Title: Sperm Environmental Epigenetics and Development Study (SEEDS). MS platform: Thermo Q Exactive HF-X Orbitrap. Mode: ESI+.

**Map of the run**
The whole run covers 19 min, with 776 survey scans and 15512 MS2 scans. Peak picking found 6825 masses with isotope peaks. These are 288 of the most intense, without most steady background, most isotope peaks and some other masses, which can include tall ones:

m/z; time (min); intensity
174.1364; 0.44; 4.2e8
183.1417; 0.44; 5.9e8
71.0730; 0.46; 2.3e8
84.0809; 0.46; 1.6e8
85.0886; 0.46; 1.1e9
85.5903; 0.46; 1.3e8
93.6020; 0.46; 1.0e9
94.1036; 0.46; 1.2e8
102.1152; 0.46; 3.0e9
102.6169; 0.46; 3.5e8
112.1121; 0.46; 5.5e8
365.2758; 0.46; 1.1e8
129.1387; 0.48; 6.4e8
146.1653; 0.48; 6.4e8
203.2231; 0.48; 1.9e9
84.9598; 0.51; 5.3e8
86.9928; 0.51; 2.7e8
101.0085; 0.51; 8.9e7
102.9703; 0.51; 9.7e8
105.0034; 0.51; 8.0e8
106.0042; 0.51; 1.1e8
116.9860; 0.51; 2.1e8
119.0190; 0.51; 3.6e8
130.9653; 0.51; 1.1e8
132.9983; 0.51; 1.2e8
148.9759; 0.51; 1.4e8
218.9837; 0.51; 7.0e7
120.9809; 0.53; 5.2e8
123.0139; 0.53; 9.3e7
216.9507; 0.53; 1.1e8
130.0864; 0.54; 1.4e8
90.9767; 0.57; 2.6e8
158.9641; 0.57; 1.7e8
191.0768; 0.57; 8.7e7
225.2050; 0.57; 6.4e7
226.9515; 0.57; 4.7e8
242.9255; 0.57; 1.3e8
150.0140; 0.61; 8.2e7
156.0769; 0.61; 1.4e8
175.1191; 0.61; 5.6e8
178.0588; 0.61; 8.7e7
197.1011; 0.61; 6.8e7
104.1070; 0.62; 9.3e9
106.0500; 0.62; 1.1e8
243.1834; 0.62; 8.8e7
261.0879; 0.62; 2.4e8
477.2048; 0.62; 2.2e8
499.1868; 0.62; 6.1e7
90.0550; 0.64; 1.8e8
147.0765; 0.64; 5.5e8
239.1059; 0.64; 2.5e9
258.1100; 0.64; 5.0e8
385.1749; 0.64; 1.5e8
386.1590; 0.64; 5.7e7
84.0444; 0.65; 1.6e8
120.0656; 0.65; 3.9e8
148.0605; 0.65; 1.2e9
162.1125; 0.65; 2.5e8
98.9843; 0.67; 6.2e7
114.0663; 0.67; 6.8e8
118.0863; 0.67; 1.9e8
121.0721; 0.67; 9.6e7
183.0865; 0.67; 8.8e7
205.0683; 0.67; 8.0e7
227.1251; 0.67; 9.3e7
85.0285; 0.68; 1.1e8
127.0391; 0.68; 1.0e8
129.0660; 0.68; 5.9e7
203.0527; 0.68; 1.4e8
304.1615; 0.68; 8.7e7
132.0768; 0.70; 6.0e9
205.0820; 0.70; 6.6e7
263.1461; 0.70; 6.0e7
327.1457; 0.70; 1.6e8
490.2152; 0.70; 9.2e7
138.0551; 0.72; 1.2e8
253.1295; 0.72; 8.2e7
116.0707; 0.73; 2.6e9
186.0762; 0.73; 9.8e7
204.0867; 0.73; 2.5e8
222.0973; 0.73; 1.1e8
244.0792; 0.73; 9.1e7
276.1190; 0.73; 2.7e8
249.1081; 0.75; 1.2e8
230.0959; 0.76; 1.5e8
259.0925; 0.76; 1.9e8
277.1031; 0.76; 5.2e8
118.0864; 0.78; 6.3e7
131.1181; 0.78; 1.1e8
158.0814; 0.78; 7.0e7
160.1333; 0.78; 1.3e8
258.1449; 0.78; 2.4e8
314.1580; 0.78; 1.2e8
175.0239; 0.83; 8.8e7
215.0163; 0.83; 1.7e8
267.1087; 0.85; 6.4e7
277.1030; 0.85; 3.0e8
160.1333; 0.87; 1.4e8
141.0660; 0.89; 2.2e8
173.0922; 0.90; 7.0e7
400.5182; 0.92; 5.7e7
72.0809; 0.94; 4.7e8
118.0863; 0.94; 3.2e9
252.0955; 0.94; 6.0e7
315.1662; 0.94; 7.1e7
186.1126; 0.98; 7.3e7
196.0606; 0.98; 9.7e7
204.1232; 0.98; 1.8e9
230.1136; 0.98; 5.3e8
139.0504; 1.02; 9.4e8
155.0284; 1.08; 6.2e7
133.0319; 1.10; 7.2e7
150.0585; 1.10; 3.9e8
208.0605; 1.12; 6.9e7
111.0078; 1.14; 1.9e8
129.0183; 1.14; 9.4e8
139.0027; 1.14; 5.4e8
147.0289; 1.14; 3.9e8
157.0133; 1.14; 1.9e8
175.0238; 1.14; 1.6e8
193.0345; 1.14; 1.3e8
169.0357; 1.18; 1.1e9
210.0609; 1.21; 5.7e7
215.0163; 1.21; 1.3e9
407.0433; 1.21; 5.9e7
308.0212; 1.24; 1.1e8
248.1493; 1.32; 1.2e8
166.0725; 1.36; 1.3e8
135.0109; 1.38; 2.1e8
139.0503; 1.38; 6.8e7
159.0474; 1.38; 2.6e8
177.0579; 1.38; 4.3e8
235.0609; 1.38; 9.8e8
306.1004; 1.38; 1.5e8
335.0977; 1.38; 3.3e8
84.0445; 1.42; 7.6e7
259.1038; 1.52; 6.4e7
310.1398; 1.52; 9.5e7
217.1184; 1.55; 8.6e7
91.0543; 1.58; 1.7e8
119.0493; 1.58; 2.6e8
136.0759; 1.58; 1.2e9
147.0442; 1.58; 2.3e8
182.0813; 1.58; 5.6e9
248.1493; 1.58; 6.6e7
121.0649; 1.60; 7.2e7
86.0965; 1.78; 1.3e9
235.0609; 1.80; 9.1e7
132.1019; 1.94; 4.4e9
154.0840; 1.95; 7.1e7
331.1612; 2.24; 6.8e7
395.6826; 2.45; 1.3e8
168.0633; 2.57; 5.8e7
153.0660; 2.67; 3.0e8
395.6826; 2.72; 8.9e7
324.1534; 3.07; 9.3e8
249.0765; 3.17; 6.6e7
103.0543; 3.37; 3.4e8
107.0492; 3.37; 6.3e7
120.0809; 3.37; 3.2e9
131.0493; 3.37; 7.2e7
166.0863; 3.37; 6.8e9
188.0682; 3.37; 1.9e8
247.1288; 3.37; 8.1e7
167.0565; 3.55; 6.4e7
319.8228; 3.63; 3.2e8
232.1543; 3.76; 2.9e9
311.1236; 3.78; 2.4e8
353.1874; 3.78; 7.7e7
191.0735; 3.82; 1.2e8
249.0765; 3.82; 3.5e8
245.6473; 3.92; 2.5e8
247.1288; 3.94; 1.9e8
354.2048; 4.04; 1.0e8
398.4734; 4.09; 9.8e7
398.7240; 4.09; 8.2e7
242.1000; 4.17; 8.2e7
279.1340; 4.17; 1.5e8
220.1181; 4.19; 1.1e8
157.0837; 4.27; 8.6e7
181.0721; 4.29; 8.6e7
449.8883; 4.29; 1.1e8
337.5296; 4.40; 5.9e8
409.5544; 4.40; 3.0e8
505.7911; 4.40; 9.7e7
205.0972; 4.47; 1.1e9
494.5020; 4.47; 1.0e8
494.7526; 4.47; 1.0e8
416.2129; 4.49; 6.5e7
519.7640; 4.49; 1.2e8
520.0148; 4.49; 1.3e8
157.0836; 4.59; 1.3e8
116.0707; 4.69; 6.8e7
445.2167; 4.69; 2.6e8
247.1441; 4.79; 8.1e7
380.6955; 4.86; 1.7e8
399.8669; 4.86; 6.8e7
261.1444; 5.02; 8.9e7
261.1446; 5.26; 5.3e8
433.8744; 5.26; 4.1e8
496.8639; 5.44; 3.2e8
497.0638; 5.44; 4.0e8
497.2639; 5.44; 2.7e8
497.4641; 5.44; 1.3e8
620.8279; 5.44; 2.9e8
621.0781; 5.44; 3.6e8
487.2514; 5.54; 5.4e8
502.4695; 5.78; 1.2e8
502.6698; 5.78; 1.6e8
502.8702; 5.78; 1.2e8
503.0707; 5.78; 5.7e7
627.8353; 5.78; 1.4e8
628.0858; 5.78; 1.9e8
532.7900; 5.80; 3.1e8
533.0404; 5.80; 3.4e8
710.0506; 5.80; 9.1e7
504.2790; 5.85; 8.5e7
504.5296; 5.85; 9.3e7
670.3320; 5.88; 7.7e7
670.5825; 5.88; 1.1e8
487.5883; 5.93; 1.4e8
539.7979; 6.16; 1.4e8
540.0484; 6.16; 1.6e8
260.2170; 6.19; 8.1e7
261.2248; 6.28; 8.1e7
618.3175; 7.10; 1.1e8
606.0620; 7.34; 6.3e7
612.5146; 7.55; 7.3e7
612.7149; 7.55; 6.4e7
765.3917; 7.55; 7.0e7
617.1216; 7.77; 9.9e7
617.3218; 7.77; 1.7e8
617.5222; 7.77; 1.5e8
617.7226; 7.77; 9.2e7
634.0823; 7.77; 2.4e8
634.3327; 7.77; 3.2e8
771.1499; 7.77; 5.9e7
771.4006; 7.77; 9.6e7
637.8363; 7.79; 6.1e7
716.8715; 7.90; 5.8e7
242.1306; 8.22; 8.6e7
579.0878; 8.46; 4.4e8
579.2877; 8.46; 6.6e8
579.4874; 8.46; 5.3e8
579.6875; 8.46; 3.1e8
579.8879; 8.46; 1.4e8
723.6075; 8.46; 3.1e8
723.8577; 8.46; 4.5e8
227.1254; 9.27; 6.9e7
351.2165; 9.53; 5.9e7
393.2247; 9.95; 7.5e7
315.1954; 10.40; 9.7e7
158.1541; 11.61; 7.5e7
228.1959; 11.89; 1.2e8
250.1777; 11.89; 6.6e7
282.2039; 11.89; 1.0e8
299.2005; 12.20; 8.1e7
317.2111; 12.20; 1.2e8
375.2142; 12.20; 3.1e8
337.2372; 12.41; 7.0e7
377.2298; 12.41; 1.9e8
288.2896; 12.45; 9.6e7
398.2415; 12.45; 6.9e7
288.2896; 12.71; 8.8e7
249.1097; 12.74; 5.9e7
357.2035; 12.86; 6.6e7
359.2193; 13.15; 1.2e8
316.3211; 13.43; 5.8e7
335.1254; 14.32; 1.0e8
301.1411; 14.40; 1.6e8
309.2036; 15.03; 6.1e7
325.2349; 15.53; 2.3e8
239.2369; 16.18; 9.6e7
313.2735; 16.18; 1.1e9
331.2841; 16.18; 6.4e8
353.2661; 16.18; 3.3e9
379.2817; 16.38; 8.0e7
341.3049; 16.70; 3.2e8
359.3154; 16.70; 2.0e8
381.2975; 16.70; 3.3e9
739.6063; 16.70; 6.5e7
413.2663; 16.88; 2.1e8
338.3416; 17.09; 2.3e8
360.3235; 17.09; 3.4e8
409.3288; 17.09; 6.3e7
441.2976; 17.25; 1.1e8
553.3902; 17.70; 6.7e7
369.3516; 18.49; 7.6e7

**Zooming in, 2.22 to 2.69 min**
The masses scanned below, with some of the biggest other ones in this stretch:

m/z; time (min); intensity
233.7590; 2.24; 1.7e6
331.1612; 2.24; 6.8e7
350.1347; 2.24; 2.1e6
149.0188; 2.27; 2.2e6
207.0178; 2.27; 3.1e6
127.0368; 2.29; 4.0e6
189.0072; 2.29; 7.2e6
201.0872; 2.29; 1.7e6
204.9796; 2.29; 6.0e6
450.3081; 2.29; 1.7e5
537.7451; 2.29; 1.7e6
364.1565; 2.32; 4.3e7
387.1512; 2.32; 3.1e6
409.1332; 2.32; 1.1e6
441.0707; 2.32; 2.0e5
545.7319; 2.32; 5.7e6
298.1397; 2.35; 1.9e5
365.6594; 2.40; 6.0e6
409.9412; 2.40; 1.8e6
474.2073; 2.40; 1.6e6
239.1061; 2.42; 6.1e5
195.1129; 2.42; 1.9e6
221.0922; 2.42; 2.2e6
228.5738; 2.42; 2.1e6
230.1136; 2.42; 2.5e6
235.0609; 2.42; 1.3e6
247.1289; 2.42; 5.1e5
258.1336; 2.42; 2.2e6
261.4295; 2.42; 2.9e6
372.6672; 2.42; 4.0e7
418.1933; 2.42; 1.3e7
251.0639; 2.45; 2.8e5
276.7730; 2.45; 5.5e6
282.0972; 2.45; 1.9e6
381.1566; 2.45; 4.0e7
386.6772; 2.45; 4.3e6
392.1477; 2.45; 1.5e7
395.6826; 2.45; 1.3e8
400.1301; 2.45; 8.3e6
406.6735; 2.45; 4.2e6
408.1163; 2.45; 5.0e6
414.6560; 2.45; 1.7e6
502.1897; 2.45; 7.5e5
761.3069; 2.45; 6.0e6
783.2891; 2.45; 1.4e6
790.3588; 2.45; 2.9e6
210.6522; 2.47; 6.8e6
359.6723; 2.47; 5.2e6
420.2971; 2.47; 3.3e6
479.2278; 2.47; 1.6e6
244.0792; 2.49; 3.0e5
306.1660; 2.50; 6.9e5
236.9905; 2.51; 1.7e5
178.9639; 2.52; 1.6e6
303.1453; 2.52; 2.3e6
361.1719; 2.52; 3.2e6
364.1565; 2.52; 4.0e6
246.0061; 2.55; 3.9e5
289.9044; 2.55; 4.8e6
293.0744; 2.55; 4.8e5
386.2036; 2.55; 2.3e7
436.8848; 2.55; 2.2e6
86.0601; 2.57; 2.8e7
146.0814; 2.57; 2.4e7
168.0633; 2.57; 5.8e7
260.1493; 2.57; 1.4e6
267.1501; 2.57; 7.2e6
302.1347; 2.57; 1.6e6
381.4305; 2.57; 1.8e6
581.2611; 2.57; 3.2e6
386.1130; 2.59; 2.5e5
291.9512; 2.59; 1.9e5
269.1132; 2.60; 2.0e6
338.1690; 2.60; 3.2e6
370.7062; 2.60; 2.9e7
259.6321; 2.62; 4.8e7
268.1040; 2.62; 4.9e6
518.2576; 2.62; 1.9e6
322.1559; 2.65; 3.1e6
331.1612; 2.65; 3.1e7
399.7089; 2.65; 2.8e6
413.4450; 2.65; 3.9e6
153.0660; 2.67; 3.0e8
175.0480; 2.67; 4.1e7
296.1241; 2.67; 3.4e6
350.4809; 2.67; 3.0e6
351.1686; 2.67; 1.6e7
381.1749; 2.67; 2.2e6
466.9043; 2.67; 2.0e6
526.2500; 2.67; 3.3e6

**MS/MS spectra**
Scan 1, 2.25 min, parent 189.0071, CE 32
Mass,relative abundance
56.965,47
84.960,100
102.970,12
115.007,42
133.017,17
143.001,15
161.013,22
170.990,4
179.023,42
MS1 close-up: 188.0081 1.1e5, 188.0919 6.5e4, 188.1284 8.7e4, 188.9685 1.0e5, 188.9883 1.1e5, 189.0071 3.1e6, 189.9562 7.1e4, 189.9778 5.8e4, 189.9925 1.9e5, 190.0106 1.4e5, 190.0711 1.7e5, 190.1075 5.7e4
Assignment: Reads as calcium adduct ion (CaC5H9O5+).

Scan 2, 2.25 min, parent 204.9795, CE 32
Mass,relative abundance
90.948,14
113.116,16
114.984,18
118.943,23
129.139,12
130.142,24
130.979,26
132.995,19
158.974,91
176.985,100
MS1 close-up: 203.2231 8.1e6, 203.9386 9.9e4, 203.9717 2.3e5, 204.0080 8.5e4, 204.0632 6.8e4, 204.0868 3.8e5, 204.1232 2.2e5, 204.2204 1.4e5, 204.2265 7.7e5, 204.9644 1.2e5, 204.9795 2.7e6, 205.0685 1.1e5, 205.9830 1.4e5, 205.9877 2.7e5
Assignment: Likely inorganic or metal-containing ion.

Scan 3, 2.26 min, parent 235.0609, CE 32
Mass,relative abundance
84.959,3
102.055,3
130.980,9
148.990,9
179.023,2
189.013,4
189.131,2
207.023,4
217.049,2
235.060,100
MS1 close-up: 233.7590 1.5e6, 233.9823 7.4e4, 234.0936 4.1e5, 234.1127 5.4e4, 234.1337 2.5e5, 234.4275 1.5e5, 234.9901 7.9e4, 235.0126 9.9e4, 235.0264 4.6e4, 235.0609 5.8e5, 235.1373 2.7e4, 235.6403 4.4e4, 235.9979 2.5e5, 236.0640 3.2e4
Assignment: Reads as iron adduct ion (FeC6H17N3O3+). A better scan would help confirm this.

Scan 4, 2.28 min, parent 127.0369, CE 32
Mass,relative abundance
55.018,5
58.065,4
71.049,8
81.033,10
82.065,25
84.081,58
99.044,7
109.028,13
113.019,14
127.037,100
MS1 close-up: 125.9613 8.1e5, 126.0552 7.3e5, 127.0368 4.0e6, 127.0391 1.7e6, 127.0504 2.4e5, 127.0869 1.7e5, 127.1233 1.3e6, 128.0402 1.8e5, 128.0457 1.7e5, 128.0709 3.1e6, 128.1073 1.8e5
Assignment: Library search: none. No formula scored well. Fragments with one fitting formula: 71.049 C4H7O+, 55.018 C3H3O+. The spectrum may be mixed.

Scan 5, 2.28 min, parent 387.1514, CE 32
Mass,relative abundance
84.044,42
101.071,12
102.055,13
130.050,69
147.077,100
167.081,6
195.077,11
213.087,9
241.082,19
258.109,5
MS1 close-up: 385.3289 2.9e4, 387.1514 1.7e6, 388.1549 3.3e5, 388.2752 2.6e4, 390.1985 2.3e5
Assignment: The ion is C15H23N4O8+.
Structure candidates, most likely first:
  Glu-Glu-Gln, NC(=O)CCC(NC(=O)C(CCC(=O)O)NC(=O)C(N)CCC(=O)O)C(=O)O as [M+H-H2O]+ 0.20
  NC(=O)CCC(NC(=O)C(CCC(=O)O)NC(=O)C1CCC(=O)N1)C(=O)O as [M+H]+ (in silico) 0.09
  something else 0.71
Peak formulas, by exact mass:
  258.109 C10H16N3O5+
  241.082 C10H13N2O5+
  213.087 C9H13N2O4+
  195.077 C9H11N2O3+
  167.081 C8H11N2O2+
  147.077 C5H11N2O3+
  130.050 C5H8NO3+
  102.055 C4H8NO2+
  101.071 C4H9N2O+
  84.044 C4H6NO+

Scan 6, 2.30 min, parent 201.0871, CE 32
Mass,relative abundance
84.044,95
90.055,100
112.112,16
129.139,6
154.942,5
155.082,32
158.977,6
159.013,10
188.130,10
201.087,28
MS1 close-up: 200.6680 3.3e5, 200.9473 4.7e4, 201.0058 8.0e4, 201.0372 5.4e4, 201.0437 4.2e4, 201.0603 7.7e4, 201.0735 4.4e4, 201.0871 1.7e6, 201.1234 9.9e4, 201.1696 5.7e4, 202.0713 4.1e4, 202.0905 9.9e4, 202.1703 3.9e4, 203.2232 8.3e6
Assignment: Ion formula probably C8H13N2O4+. This spectrum alone may not be enough to confirm it.
Peak formulas, by exact mass:
  201.087 C8H13N2O4+ (precursor)
  155.082 C7H11N2O2+
  90.055 C3H8NO2+
  84.044 C4H6NO+

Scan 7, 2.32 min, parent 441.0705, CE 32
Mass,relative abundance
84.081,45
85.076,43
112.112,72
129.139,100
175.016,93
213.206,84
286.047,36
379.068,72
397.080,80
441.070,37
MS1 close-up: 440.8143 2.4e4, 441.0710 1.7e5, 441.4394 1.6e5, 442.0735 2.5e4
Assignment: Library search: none. No formula scored well. Losses from the precursor: CO2 to 397.080. Fragments with one fitting formula: 129.139 C7H17N2+, 112.112 C7H14N+, 85.076 C4H9N2+, 84.081 C5H10N+. The spectrum may be mixed.

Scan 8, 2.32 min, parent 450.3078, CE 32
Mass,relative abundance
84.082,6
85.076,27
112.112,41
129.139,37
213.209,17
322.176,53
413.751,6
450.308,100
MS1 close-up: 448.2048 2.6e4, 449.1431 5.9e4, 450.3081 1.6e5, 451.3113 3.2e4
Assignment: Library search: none. Ranked ion formulas (unconfirmed): C23H40N5O4+, score 0.66. The first would be C23H39N5O4 as [M+H]+. Assuming C23H40N5O4+: fragment formulas: 322.176 C16H24N3O4+, 129.139 C7H17N2+, 112.112 C7H14N+, 85.076 C4H9N2+, 84.082 C5H10N+.

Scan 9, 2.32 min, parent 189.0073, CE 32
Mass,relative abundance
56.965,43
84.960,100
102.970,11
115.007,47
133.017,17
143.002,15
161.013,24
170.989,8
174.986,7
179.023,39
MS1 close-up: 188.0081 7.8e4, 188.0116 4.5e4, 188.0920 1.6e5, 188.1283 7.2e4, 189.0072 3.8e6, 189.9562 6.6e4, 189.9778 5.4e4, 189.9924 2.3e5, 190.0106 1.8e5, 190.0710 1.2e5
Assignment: Reads as calcium adduct ion (CaC5H9O5+).

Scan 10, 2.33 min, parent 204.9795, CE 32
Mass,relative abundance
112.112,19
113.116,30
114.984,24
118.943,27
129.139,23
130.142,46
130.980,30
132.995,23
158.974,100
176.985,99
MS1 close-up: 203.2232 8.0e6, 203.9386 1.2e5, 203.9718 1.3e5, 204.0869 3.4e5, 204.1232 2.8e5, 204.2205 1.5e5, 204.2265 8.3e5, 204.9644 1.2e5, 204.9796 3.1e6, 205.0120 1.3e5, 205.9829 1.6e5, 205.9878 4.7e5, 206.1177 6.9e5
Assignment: Likely inorganic or metal-containing ion.

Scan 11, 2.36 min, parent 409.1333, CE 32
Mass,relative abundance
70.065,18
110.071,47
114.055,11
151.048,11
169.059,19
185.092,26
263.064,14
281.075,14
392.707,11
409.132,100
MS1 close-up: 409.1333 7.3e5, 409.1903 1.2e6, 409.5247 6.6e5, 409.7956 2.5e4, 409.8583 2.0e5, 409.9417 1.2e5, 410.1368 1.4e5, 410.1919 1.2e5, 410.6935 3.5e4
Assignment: C15H22N4NaO8+; most likely C15H22N4O8 as [M+Na]+. No structure assigned. A better scan would help confirm this. The spectrum may be mixed.
Structure candidates for C15H22N4O8 [M+Na]+, most likely first:
  NC(=O)CCC(NC(=O)C(CCC(=O)O)NC(=O)C1CCC(=O)N1)C(=O)O (in silico) 0.17
  something else 0.83
Peak formulas, by exact mass:
  409.132 C15H22N4NaO8+ (precursor)
  281.075 C10H14N2NaO6+
  263.064 C10H12N2NaO5+
  185.092 C8H13N2O3+
  169.059 C5H10N2NaO3+
  151.048 C5H8N2NaO2+
  114.055 C5H8NO2+
  110.071 C5H8N3+
  70.065 C4H8N+

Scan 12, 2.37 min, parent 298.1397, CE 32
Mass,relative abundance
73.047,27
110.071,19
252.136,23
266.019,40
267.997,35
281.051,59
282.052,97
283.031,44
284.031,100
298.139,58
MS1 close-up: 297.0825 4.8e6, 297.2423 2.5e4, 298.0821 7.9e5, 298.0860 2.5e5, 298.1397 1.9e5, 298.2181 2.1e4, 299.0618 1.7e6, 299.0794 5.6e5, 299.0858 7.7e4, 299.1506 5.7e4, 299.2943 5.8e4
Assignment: Ion formula probably C13H20N3O5+. Another ion of the same compound would help confirm this. Some main peaks are unassigned, so the spectrum may be mixed. The spectrum may be mixed.

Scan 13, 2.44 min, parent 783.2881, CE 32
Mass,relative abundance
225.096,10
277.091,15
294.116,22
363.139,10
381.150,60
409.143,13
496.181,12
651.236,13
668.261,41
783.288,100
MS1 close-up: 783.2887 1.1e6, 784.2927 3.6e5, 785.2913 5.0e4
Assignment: C28H44N10NaO15+; most likely C28H44N10O15 as [M+Na]+. No structure assigned. Class: Polypeptides. Another ion of the same compound would help confirm this.
Peak formulas, by exact mass:
  783.288 C28H44N10NaO15+ (precursor)
  668.261 C24H39N9NaO12+

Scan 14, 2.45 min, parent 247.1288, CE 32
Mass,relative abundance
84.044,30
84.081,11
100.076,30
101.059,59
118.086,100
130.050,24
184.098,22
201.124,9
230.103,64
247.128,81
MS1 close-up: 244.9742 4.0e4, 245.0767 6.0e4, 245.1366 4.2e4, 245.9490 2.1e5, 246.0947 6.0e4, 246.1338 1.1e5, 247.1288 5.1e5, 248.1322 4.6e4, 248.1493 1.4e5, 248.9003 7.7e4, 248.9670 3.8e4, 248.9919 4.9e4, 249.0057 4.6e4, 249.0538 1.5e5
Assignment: [M+H]+ of C10H18N2O5; best candidate, uncertain: gamma-glutamylvaline, CC(C)C(NC(=O)CCC(N)C(=O)O)C(=O)O. Class: Carboxylic acids and derivatives.
Structure candidates for C10H18N2O5 [M+H]+, most likely first:
  gamma-glutamylvaline, CC(C)C(NC(=O)CCC(N)C(=O)O)C(=O)O 0.68
  2-amino-5-[[(1S)-1-carboxybutyl]amino]-5-oxopentanoic acid, CCCC(NC(=O)CCC(N)C(=O)O)C(=O)O 0.08
  something else 0.24
Peak formulas, by exact mass:
  247.128 C10H19N2O5+ (precursor)
  230.103 C10H16NO5+
  201.124 C9H17N2O3+
  184.098 C9H14NO3+
  130.050 C5H8NO3+
  118.086 C5H12NO2+
  101.059 C5H9O2+
  100.076 C5H10NO+
  84.081 C5H10N+
  84.044 C4H6NO+

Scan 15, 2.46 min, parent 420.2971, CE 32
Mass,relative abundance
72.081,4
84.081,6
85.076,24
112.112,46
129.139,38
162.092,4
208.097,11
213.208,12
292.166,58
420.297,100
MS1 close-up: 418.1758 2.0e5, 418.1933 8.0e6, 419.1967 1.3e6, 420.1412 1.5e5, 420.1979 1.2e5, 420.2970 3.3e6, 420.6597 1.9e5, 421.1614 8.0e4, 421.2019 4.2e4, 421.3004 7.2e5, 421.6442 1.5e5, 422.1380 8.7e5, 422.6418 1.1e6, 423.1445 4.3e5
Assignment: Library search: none. Ranked ion formulas (unconfirmed): C22H38N5O3+, score 0.59. The first would be C22H37N5O3 as [M+H]+. Assuming C22H38N5O3+: fragment formulas: 292.166 C15H22N3O3+, 213.208 C11H25N4+, 208.097 C11H14NO3+, 162.092 C10H12NO+, 129.139 C7H17N2+, 112.112 C7H14N+, 85.076 C4H9N2+, 84.081 C5H10N+, 72.081 C4H10N+.

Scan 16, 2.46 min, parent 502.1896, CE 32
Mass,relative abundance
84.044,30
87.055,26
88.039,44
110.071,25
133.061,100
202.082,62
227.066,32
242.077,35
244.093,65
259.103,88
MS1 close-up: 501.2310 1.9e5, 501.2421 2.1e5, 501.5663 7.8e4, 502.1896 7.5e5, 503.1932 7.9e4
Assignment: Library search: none. No formula scored well. Fragments with one fitting formula: 110.071 C5H8N3+, 88.039 C3H6NO2+, 87.055 C3H7N2O+, 84.044 C4H6NO+.

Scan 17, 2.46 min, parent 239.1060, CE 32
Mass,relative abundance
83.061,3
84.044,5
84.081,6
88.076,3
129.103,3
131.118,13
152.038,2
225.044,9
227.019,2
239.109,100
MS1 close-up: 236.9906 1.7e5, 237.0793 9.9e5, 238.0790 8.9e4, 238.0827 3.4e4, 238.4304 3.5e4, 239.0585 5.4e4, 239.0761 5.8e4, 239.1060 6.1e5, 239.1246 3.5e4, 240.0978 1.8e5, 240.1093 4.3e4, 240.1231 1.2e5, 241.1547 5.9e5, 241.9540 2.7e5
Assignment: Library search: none. No formula scored well. Fragments with one fitting formula: 131.118 C6H15N2O+, 129.103 C6H13N2O+, 88.076 C4H10NO+, 84.081 C5H10N+, 83.061 C4H7N2+.

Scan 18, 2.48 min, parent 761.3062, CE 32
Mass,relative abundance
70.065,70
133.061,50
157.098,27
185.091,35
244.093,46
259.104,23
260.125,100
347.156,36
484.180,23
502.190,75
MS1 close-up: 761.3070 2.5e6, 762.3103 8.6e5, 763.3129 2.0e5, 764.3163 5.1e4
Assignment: Elutes with scan 13, and together they fit one molecule, C28H44N10O15, as [M+Na]+ there and [M+H]+ here. So this ion is probably C28H45N10O15+.
Structure candidates for C28H44N10O15 [M+H]+, most likely first:
  NC(=O)CCC(NC(=O)C(N)CC(=O)O)C(=O)NCC(=O)NC(CC(N)=O)C(=O)NC(CO)C(=O)N1CCCC1C(=O)NC(CO)C(=O)NCC(=O)O (in silico) 0.11
  something else 0.89
Peak formulas, by exact mass:
  502.190 C18H28N7O10+
  484.180 C18H26N7O9+
  347.156 C13H23N4O7+
  260.125 C10H18N3O5+
  244.093 C9H14N3O5+
  185.091 C8H13N2O3+
  157.098 C7H13N2O2+
  133.061 C4H9N2O3+
  70.065 C4H8N+

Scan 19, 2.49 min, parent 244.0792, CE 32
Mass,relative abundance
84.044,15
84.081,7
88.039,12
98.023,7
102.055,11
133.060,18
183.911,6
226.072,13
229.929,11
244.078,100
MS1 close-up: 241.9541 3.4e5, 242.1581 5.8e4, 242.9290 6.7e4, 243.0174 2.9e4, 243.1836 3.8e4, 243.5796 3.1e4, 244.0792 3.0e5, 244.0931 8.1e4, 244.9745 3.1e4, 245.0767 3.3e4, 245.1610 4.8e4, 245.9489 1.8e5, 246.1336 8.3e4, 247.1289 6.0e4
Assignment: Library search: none. No formula scored well. Fragments with one fitting formula: 102.055 C4H8NO2+, 88.039 C3H6NO2+, 84.081 C5H10N+, 84.044 C4H6NO+.

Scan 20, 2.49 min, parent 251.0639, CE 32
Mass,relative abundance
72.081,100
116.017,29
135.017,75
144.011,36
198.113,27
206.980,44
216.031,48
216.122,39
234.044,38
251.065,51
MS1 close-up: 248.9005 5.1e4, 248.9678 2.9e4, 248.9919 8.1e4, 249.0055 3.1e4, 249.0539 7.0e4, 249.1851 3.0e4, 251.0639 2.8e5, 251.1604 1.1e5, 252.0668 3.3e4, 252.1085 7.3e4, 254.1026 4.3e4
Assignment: The ion is C9H12N2NaO5+. A better scan would help confirm this. Some main peaks are unassigned, so the spectrum may be mixed.

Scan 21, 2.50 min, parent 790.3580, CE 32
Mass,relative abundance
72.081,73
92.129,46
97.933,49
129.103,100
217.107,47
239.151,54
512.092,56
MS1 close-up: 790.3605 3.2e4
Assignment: C31H52N9O15+; most likely C31H51N9O15 as [M+H]+. No structure assigned. A better scan would help confirm this.
Peak formulas, by exact mass:
  512.092 C20H20N2O14+•
  239.151 C11H19N4O2+
  217.107 C10H17O5+
  129.103 C6H13N2O+
  72.081 C4H10N+

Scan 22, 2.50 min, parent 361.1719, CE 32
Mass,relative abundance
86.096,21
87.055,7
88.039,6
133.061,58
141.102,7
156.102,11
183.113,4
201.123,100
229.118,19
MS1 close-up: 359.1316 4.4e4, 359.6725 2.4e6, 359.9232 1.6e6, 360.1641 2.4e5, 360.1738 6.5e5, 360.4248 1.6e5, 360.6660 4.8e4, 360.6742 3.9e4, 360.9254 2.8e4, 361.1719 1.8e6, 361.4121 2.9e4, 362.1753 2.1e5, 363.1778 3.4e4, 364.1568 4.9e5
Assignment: C14H25N4O7+; most likely C14H24N4O7 as [M+H]+. No structure assigned. Class: Polypeptides.
Structure candidates for C14H24N4O7 [M+H]+, most likely first:
  Asp-Leu-Asn, CC(C)CC(NC(=O)C(N)CC(=O)O)C(=O)NC(CC(N)=O)C(=O)O 0.15
  something else 0.85
Peak formulas, by exact mass:
  229.118 C10H17N2O4+
  201.123 C9H17N2O3+
  183.113 C9H15N2O2+
  156.102 C8H14NO2+
  141.102 C7H13N2O+
  133.061 C4H9N2O3+
  88.039 C3H6NO2+
  87.055 C3H7N2O+
  86.096 C5H12N+

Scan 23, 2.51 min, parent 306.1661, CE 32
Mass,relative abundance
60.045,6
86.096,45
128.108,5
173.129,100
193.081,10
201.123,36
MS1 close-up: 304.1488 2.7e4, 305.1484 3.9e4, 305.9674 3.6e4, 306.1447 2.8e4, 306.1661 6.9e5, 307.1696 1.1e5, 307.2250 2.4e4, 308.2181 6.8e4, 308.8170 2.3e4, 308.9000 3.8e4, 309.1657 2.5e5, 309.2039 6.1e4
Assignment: C12H24N3O6+; most likely C12H23N3O6 as [M+H]+. No structure assigned. Class: Polypeptides.
Structure candidates for C12H23N3O6 [M+H]+, most likely first:
  Ser-Leu-Ser, CC(C)CC(NC(=O)C(N)CO)C(=O)NC(CO)C(=O)O 0.16
  Ser-Ile-Ser, CCC(C)C(NC(=O)C(N)CO)C(=O)NC(CO)C(=O)O 0.04
  something else 0.80
Peak formulas, by exact mass:
  201.123 C9H17N2O3+
  193.081 C6H13N2O5+
  173.129 C8H17N2O2+
  128.108 C7H14NO+
  86.096 C5H12N+
  60.045 C2H6NO+

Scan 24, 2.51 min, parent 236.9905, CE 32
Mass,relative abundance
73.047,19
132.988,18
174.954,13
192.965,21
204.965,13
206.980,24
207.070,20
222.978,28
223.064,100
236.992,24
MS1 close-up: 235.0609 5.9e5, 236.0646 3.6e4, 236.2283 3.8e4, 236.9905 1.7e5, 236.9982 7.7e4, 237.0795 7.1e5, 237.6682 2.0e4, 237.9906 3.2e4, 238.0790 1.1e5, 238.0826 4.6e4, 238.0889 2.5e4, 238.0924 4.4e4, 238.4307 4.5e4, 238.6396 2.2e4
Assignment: Likely siloxane background ion. The spectrum may be mixed.

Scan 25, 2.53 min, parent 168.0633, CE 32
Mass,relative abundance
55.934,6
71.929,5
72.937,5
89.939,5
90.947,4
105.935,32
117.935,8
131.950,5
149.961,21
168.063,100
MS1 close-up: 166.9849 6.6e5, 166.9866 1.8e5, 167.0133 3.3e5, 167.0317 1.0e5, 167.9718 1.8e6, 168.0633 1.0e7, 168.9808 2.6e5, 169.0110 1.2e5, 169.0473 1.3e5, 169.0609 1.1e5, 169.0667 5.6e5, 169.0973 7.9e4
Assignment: The ion is C6H11NNaO3+. Another ion of the same compound would help confirm this.

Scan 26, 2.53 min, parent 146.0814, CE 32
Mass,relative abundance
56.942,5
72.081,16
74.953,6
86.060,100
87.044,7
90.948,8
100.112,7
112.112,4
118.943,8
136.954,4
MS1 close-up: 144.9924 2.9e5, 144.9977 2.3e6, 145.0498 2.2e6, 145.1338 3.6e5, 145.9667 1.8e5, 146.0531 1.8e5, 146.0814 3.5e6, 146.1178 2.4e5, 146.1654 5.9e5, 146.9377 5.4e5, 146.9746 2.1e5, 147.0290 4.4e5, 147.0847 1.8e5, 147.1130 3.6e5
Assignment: The ion is C6H12NO3+. A better scan would help confirm this.
Structure candidates for C6H11NO3 [M+H]+, most likely first:
  4-acetamidobutanoate, CC(=O)NCCCC(=O)O 0.13
  Methyl aminolevulinate, COC(=O)CCC(=O)CN 0.05
  something else 0.82
Peak formulas, by exact mass:
  87.044 C4H7O2+
  86.060 C4H8NO+
  72.081 C4H10N+

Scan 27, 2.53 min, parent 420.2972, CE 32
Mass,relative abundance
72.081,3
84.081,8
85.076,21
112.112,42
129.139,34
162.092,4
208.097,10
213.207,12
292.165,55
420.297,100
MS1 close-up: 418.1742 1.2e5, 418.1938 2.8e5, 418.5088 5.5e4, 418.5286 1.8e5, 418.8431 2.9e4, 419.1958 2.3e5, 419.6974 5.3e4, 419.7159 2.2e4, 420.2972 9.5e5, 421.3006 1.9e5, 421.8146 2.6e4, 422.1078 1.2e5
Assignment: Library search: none. Ranked ion formulas (unconfirmed): C22H38N5O3+, score 0.58. The first would be C22H37N5O3 as [M+H]+. Assuming C22H38N5O3+: assigned ions: 292.165 C15H22N3O3+, 213.207 C11H25N4+, 208.097 C11H14NO3+, 162.092 C10H12NO+, 129.139 C7H17N2+, 112.112 C7H14N+, 85.076 C4H9N2+, 84.081 C5H10N+, 72.081 C4H10N+.

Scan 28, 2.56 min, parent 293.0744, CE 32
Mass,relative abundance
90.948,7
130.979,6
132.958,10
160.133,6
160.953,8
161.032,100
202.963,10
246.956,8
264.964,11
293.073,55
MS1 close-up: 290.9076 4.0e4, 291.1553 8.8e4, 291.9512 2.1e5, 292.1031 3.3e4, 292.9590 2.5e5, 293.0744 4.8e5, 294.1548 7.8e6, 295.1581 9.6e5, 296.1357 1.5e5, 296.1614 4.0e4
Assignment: C11H14N2NaO6+; most likely C11H14N2O6 as [M+Na]+. No structure assigned. Another ion of the same compound would help confirm this.
Peak formulas, by exact mass:
  293.073 C11H14N2NaO6+ (precursor)
  161.032 C6H6N2NaO2+

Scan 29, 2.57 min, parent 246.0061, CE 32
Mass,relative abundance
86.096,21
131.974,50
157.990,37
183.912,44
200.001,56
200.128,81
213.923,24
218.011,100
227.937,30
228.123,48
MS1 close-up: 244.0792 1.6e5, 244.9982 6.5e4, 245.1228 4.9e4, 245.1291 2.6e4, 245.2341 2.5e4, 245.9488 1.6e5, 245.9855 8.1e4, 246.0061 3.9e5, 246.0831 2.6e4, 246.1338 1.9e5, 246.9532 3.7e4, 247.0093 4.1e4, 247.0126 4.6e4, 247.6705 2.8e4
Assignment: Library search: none. No formula scored well. Losses from the precursor: CO to 218.011, CH2O2 to 200.001. The spectrum may be mixed.

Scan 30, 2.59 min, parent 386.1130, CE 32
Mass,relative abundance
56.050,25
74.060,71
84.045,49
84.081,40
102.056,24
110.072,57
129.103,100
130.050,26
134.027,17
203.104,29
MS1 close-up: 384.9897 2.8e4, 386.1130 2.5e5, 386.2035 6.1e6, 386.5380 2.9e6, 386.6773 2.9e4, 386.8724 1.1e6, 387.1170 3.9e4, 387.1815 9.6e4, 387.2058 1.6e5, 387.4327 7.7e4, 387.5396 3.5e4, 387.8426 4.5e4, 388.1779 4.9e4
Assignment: [M+H]+ of C14H19N5O6S; best candidate, uncertain: NC(CCSCC1OC(n2cnc3c(O)ncnc32)C(O)C1O)C(=O)O. Class: 5'-deoxyribonucleosides. The spectrum may be mixed.
Structure candidates for C14H19N5O6S [M+H]+, most likely first:
  NC(CCSCC1OC(n2cnc3c(O)ncnc32)C(O)C1O)C(=O)O 0.66
  something else 0.34
Peak formulas, by exact mass:
  134.027 C4H8NO2S+
  130.050 C5H8NO3+
  129.103 C6H13N2O+
  110.072 C5H8N3+
  102.056 C4H8NO2+
  84.081 C5H10N+
  84.045 C4H6NO+
  74.060 C3H8NO+
  56.050 C3H6N+

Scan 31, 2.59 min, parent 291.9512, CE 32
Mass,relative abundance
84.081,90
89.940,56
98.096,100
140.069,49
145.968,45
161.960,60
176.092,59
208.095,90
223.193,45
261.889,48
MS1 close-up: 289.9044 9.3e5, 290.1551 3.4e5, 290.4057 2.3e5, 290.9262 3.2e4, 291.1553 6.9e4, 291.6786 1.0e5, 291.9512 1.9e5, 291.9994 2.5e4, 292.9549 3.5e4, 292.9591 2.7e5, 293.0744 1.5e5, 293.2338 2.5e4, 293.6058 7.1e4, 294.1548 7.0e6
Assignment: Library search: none. No formula scored well. Fragments with one fitting formula: 84.081 C5H10N+.

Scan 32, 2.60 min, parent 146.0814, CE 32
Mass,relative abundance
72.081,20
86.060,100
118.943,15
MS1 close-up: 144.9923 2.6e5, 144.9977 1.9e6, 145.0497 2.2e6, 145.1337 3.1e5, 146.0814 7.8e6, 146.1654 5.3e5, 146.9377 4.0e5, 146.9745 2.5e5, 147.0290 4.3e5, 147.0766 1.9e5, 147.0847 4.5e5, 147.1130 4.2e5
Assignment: [M+H]+ of C6H11NO3; best candidate, uncertain: 4-acetamidobutanoate, CC(=O)NCCCC(=O)O.
Structure candidates for C6H11NO3 [M+H]+, most likely first:
  4-acetamidobutanoate, CC(=O)NCCCC(=O)O 0.55
  something else 0.45
Peak formulas, by exact mass:
  86.060 C4H8NO+
  72.081 C4H10N+

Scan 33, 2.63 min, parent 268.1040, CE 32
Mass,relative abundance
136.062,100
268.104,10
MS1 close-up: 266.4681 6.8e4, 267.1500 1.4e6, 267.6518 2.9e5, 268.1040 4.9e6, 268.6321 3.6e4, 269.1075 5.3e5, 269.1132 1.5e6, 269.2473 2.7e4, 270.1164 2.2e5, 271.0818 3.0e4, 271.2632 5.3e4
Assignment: Ion formula probably C10H14N5O4+. A better scan would help confirm this.
Structure candidates for C10H13N5O4 [M+H]+, most likely first:
  2-(hydroxymethyl)-5-(2-imino-1H-purin-9-yl)oxolane-3,4-diol, N=c1nc2c(c[nH]1)ncn2C1OC(CO)C(O)C1O 0.10
  Adenosine, Nc1ncnc2c1ncn2C1OC(CO)C(O)C1O 0.05
  2-(6-aminopurin-9-yl)-5-methoxyoxolane-3,4-diol, COC1OC(n2cnc3c(N)ncnc32)C(O)C1O 0.04
  something else 0.81
Peak formulas, by exact mass:
  268.104 C10H14N5O4+ (precursor)
  136.062 C5H6N5+

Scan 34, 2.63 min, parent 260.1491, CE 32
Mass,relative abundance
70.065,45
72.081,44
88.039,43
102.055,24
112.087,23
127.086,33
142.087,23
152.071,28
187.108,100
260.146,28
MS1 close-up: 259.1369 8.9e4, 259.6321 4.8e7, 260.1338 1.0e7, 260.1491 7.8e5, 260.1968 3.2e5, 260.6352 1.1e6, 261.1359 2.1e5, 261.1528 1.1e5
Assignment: The ion is C12H22NO5+. Class: Fatty Acyls. A better scan would help confirm this. The spectrum may be mixed.
Peak formulas, by exact mass:
  142.087 C7H12NO2+
  102.055 C4H8NO2+
  88.039 C3H6NO2+
  72.081 C4H10N+
  70.065 C4H8N+

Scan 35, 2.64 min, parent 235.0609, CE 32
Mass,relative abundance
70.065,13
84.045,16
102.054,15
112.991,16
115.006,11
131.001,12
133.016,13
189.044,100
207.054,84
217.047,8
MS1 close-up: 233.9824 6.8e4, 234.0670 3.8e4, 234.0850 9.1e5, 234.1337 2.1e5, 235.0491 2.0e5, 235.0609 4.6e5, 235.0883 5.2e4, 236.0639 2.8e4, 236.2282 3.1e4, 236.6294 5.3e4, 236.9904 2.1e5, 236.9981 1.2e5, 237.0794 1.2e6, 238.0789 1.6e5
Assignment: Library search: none. No formula scored well. Fragments with one fitting formula: 84.045 C4H6NO+, 70.065 C4H8N+.

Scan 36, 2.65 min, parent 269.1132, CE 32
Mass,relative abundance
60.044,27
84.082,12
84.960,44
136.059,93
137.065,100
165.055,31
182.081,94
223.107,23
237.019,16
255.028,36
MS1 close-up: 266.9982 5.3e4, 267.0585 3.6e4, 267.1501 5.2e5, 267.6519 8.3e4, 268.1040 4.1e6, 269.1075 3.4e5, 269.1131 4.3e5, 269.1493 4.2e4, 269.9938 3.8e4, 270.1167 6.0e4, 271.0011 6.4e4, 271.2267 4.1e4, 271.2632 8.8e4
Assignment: The ion is C12H17N2O5+. The spectrum may be mixed.

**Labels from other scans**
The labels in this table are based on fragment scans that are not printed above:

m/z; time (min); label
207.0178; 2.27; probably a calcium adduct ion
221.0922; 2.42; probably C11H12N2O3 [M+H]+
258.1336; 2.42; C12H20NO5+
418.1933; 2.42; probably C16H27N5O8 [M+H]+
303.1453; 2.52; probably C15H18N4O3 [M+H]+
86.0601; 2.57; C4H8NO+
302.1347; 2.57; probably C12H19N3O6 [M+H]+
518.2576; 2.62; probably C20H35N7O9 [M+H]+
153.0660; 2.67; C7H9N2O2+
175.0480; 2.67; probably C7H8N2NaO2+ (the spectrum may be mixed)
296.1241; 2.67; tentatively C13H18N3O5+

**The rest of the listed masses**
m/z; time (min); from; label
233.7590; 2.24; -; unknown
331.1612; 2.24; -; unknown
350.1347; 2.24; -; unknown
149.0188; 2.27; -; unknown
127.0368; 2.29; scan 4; unknown
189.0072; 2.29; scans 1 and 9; probably a calcium adduct ion
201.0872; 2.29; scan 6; tentatively C8H13N2O4+
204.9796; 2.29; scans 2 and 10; probably an inorganic or metal-containing ion
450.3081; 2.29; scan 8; unknown
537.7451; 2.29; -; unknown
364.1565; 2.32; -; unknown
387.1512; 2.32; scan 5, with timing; probably [M+H]+ of the molecule that gives 409.1332 (C15H22N4O8)
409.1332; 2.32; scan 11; probably C15H22N4O8 [M+Na]+ (the spectrum may be mixed)
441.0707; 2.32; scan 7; unknown
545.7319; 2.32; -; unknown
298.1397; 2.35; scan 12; tentatively C13H20N3O5+ (the spectrum may be mixed)
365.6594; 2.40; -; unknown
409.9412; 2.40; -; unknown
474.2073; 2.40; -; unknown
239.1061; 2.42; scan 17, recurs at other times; unknown (perhaps background, or a peak's tail)
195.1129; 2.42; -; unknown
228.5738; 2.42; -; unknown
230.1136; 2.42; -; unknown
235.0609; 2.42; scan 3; probably an iron adduct ion
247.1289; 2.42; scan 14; tentatively gamma-glutamylvaline, C10H18N2O5 [M+H]+
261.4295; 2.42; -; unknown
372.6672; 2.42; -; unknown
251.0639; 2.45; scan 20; probably C9H12N2NaO5+ (the spectrum may be mixed)
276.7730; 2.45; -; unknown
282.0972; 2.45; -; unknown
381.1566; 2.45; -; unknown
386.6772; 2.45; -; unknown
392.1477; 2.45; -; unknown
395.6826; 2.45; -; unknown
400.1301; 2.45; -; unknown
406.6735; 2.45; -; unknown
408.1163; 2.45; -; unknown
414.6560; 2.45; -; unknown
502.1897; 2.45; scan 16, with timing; probably an in-source fragment of the molecule that gives 761.3069 (C28H44N10O15)
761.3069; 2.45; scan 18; probably C28H44N10O15 [M+H]+
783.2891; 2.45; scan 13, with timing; probably [M+Na]+ of the molecule that gives 761.3069 (C28H44N10O15)
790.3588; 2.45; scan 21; probably C31H51N9O15 [M+H]+
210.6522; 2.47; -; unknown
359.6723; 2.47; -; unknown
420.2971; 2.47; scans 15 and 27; unknown
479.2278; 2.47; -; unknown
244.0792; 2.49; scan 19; unknown
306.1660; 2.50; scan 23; probably C12H23N3O6 [M+H]+
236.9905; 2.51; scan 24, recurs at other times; probably a siloxane background ion (perhaps background, or a peak's tail)
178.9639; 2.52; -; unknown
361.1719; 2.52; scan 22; probably C14H24N4O7 [M+H]+
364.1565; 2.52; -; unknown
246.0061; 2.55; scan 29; unknown
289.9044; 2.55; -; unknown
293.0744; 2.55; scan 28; probably C11H14N2O6 [M+Na]+
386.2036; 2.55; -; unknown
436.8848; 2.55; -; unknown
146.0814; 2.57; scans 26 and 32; tentatively 4-acetamidobutanoate, C6H11NO3 [M+H]+
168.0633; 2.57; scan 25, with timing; probably [M+Na]+ of the molecule that gives 146.0814 (tentatively 4-acetamidobutanoate)
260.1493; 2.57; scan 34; probably C12H22NO5+ (the spectrum may be mixed)
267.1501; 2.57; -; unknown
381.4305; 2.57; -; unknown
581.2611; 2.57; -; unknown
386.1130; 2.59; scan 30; tentatively NC(CCSCC1OC(n2cnc3c(O)ncnc32)C(O)C1O)C(=O)O, C14H19N5O6S [M+H]+ (the spectrum may be mixed)
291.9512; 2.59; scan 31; unknown
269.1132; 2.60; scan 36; probably C12H17N2O5+ (the spectrum may be mixed)
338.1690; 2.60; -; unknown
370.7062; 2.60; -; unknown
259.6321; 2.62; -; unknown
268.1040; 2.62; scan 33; tentatively C10H14N5O4+
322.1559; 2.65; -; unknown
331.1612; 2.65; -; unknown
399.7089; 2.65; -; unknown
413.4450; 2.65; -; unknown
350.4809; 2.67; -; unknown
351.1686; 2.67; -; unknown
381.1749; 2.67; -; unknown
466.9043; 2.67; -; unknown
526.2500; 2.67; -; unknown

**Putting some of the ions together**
- At 2.32 min, 2 masses probably come from one molecule, C15H22N4O8: 409.1332 [M+Na]+ and 387.1512 [M+H]+.
- At 2.45 min, 3 masses probably come from one molecule, C28H44N10O15: 761.3069 [M+H]+, 783.2891 [M+Na]+ and 502.1897 fragment.
- At 2.57 min, 2 masses probably come from one molecule, tentatively 4-acetamidobutanoate (C6H11NO3): 146.0814 [M+H]+ and 168.0633 [M+Na]+.